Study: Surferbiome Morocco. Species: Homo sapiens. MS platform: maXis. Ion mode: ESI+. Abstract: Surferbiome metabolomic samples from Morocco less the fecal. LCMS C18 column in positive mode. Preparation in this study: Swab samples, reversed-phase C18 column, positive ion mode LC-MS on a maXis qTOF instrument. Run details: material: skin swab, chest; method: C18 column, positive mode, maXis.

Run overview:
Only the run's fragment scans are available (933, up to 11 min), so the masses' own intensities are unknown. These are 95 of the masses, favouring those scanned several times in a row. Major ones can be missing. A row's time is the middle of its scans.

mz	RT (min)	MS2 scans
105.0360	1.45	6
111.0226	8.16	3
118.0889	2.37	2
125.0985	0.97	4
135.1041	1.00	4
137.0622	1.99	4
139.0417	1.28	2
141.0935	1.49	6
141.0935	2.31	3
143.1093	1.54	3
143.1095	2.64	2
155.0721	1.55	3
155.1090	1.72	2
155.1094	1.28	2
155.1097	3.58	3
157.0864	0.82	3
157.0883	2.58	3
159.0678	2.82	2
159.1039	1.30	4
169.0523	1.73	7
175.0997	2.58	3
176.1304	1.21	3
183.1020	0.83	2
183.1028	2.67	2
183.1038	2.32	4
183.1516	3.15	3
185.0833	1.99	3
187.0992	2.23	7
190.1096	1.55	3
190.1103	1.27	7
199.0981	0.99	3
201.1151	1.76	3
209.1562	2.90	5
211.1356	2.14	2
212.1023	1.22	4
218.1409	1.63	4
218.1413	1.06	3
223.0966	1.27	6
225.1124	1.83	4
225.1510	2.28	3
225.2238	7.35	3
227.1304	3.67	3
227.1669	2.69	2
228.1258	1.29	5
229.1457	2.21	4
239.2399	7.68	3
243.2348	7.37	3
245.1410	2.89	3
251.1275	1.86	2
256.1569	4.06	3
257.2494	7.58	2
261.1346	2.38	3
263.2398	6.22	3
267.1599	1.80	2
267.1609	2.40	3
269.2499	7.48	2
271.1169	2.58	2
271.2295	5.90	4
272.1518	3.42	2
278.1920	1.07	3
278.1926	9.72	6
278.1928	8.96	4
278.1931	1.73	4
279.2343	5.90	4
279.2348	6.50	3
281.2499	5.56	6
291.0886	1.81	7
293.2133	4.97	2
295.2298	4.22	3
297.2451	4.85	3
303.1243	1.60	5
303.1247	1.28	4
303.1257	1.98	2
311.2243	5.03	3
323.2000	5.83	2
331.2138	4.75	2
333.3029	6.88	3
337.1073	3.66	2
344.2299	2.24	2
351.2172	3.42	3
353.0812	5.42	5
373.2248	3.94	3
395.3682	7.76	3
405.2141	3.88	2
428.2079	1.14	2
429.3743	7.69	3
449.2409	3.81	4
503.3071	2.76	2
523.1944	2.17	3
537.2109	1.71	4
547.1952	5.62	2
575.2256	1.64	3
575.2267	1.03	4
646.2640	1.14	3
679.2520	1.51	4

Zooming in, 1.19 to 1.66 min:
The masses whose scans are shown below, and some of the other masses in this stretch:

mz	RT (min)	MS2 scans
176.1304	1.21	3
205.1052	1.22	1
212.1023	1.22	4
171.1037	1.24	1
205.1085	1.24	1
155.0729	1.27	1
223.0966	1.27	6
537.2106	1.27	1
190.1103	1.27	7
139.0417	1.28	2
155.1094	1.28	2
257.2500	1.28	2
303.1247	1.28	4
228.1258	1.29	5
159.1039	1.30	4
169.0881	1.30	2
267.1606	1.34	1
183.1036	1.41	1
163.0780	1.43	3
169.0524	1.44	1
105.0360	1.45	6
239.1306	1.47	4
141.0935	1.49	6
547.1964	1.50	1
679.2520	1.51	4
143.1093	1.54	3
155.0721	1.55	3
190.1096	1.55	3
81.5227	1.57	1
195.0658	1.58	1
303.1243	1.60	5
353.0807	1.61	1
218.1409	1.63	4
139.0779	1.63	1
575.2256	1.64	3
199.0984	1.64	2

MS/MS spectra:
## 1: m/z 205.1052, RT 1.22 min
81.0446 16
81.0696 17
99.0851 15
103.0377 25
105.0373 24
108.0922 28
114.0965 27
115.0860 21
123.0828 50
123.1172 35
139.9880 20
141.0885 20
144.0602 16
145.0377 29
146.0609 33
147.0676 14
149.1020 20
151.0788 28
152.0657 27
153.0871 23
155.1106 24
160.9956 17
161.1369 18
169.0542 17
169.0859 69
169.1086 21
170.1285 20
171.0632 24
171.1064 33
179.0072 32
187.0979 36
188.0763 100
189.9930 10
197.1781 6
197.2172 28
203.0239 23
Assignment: Mass differences fit CH2O2 + H2O to 141.0885. Small ions: 115.0860 C5H11N2O+.

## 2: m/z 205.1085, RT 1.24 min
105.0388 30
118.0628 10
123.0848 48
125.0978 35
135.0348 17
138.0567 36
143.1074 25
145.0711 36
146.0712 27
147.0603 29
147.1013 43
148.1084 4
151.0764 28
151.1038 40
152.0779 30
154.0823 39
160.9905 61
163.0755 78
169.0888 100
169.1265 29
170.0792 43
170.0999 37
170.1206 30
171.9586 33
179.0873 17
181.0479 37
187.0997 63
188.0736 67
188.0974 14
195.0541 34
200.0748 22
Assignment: Ion formula probably C9H17O5+. Much of the strong signal is not assigned to this ion.

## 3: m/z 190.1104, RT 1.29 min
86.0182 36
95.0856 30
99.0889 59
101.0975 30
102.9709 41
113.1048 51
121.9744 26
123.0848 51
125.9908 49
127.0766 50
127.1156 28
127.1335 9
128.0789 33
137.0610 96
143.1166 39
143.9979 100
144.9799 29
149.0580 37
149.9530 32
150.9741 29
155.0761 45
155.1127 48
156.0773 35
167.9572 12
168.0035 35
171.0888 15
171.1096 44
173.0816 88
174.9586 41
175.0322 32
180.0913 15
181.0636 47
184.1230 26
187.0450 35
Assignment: Ion formula probably C8H16NO4+. A better scan would help confirm this. Much of the strong signal is not assigned to this ion.

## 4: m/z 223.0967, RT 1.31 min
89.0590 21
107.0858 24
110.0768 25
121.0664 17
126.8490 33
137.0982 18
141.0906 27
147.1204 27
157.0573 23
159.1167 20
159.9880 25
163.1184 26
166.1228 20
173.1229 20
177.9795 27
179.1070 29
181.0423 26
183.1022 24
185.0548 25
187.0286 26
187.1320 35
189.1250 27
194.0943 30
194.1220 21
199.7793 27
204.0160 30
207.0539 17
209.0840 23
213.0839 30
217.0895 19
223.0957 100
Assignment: Ion formula probably C10H16NaO4+. This ion alone may not settle the call. Much of the strong signal is not assigned to this ion.

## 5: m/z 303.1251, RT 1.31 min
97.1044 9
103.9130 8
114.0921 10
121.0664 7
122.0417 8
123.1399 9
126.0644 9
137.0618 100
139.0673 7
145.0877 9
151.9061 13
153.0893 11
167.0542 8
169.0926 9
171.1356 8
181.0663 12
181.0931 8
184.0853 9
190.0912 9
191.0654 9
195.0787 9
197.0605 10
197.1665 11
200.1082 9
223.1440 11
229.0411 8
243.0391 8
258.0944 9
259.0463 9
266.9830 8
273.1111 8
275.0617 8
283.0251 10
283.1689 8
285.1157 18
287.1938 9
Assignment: Ion formula probably C17H19O5+.
Assigned peaks:
  285.1157 C17H17O4+ (loss of H2O)
  197.0605 C13H9O2+
  181.0663 C13H9O+
  145.0877 C7H13O3+
  137.0618 C8H9O2+
  121.0664 C8H9O+

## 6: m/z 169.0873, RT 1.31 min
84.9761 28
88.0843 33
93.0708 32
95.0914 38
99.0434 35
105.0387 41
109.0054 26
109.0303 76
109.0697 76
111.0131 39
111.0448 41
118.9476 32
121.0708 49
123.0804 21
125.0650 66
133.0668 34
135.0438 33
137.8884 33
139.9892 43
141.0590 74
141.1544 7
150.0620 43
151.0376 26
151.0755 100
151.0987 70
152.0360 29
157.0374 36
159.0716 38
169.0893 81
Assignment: Likely formula C9H12O3 ([M+H]+, ion C9H13O3+).

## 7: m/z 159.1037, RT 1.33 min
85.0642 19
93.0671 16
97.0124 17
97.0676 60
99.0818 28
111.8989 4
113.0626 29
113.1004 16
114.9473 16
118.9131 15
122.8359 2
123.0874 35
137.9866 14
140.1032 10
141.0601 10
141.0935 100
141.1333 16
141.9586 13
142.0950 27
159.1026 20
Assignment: Ion formula probably C8H15O3+. A better scan would help confirm this. Much of the strong signal is not assigned to this ion.

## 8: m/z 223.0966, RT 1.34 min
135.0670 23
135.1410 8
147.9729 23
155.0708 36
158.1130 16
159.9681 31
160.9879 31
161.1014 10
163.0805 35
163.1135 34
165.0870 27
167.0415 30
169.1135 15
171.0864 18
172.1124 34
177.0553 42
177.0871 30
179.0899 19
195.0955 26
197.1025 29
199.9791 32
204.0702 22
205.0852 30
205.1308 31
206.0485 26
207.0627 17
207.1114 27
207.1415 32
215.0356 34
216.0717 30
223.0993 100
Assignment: Mass differences fit H2O to 205.0852, C2H6O to 177.0553.

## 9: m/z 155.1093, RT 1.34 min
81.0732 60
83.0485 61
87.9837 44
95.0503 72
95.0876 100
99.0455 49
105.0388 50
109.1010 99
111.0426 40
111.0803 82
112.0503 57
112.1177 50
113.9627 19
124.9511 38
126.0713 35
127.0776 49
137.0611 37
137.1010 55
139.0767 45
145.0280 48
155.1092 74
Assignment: Composition C9H15O2+; not identified further. A better scan would help confirm this.
Candidates for C9H14O2 [M+H]+, with the chance of each:
  5-pentyl-3H-furan-2-one, CCCCCC1=CCC(=O)O1, p=8%
  ethyl 1-allylcyclopropanecarboxylate, C=CCC1(C(=O)OCC)CC1, p=5%
  not listed, p=87%
Assigned peaks:
  155.1092 precursor
  139.0767 C8H11O2+ (loss of CH4)
  127.0776 C7H11O2+ (loss of C2H4)
  111.0803 C7H11O+ (loss of C2H4O)
  109.1010 C8H13+ (loss of CH2O2)
  99.0455 C5H7O2+ (loss of C4H8)
  95.0876 C7H11+ (loss of C2H4O2)
  95.0503 C6H7O+ (loss of C3H8O)
  83.0485 C5H7O+ (loss of C4H8O)

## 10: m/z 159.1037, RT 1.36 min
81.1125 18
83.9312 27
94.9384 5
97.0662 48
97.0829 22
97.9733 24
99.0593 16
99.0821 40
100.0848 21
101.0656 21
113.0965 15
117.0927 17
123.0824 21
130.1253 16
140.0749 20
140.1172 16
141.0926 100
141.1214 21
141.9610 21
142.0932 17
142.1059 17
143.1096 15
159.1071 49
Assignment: Ion formula probably C8H15O3+.

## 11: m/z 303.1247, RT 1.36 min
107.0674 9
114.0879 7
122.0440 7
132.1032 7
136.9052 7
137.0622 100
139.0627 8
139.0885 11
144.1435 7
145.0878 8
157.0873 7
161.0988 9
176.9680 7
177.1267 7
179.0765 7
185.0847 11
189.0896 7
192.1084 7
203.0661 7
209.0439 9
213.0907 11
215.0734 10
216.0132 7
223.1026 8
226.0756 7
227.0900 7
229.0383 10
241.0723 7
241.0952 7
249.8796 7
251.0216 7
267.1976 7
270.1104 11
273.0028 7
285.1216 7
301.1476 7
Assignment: Ion formula probably C17H19O5+.
Assigned peaks:
  215.0734 C13H11O3+ (loss of C4H8O2)
  213.0907 C14H13O2+ (loss of C3H6O3)
  161.0988 C11H13O+
  157.0873 C8H13O3+
  145.0878 C7H13O3+
  139.0627 C4H11O5+
  137.0622 C8H9O2+

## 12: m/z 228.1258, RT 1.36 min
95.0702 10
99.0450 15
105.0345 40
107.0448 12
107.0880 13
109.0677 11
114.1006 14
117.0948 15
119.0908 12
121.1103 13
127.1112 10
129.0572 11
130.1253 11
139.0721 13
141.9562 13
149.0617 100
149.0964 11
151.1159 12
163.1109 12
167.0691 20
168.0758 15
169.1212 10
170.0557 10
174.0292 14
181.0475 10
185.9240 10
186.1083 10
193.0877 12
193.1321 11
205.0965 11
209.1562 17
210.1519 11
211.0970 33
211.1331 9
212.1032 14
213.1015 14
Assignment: Ion formula probably C11H18NO4+. A better scan would help confirm this.

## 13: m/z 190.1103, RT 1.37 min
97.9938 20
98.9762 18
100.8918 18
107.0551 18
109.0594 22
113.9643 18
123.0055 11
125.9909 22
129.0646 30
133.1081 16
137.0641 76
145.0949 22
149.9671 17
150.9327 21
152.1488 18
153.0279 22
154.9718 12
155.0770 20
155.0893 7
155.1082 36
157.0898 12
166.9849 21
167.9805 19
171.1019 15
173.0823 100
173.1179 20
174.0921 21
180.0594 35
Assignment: Ion formula probably C8H16NO4+. A better scan would help confirm this. Much of the strong signal is not assigned to this ion.

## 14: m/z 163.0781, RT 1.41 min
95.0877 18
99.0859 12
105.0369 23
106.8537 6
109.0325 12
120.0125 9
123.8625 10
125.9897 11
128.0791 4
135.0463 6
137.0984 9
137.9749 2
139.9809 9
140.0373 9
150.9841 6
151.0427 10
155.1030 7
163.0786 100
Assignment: Ion formula probably C10H11O2+. A better scan would help confirm this.

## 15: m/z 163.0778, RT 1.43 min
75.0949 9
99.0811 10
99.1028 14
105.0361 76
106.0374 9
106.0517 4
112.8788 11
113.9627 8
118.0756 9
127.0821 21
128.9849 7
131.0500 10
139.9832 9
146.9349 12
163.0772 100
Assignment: Ion formula probably C10H11O2+. A better scan would help confirm this.

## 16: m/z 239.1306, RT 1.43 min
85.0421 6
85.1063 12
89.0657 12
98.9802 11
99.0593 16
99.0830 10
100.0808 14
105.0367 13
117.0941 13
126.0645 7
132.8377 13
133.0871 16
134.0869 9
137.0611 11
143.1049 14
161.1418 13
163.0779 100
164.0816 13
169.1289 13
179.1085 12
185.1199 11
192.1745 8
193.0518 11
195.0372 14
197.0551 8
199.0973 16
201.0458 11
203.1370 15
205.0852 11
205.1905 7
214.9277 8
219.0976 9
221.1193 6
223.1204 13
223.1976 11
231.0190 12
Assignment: Composition C13H19O4+; not identified further. A better scan would help confirm this.

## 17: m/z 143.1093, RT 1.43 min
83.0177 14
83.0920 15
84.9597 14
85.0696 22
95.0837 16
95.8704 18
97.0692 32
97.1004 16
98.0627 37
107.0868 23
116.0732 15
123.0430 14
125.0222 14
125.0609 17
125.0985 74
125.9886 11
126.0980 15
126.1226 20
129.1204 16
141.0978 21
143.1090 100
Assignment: Composition C8H15O2+; not identified further. A better scan would help confirm this. Much of the strong signal is not assigned to this ion.

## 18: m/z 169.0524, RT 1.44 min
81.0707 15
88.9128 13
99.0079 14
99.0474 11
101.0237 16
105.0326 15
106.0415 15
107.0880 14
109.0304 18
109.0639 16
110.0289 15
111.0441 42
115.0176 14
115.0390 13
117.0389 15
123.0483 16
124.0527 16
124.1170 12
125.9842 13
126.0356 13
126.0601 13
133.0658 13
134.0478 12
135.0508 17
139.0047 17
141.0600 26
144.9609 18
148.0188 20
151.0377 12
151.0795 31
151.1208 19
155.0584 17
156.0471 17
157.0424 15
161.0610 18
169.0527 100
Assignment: Ion formula probably C8H9O4+. A better scan would help confirm this.

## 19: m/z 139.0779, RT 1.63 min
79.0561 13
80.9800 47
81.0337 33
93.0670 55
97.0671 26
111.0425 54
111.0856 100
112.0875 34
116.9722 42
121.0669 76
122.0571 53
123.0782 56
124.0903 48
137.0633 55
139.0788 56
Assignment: Composition C8H11O2+; not identified further. A better scan would help confirm this.

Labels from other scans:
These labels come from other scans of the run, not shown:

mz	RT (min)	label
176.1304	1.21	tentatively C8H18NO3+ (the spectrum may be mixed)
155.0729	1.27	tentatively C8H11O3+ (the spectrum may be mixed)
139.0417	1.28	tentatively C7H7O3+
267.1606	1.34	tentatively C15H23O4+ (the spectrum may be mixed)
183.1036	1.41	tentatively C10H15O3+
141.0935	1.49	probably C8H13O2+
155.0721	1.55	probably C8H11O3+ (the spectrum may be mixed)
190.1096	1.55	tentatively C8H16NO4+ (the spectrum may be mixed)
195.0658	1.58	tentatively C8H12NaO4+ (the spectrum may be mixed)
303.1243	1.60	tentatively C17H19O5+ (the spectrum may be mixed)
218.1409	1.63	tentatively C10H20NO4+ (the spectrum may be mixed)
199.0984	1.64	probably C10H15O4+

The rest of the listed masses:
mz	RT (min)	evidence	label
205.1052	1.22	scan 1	unknown
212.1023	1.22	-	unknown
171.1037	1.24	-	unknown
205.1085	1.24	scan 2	tentatively C9H17O5+ (the spectrum may be mixed)
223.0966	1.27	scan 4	tentatively C10H16NaO4+ (the spectrum may be mixed)
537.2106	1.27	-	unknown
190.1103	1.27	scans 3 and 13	tentatively C8H16NO4+ (the spectrum may be mixed)
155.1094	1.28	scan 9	probably C9H15O2+
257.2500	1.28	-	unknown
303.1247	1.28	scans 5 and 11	tentatively C17H19O5+
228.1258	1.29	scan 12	tentatively C11H18NO4+
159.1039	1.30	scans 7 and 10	tentatively C8H15O3+ (the spectrum may be mixed)
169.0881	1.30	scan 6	probably C9H12O3 [M+H]+
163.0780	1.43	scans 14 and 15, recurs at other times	tentatively C10H11O2+ (perhaps background, or a peak's tail)
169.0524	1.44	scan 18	tentatively C8H9O4+
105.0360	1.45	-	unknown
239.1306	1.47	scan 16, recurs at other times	probably C13H19O4+ (perhaps background, or a peak's tail)
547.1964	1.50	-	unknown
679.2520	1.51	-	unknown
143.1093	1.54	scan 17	probably C8H15O2+ (the spectrum may be mixed)
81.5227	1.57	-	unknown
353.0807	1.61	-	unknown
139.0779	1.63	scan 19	probably C8H11O2+
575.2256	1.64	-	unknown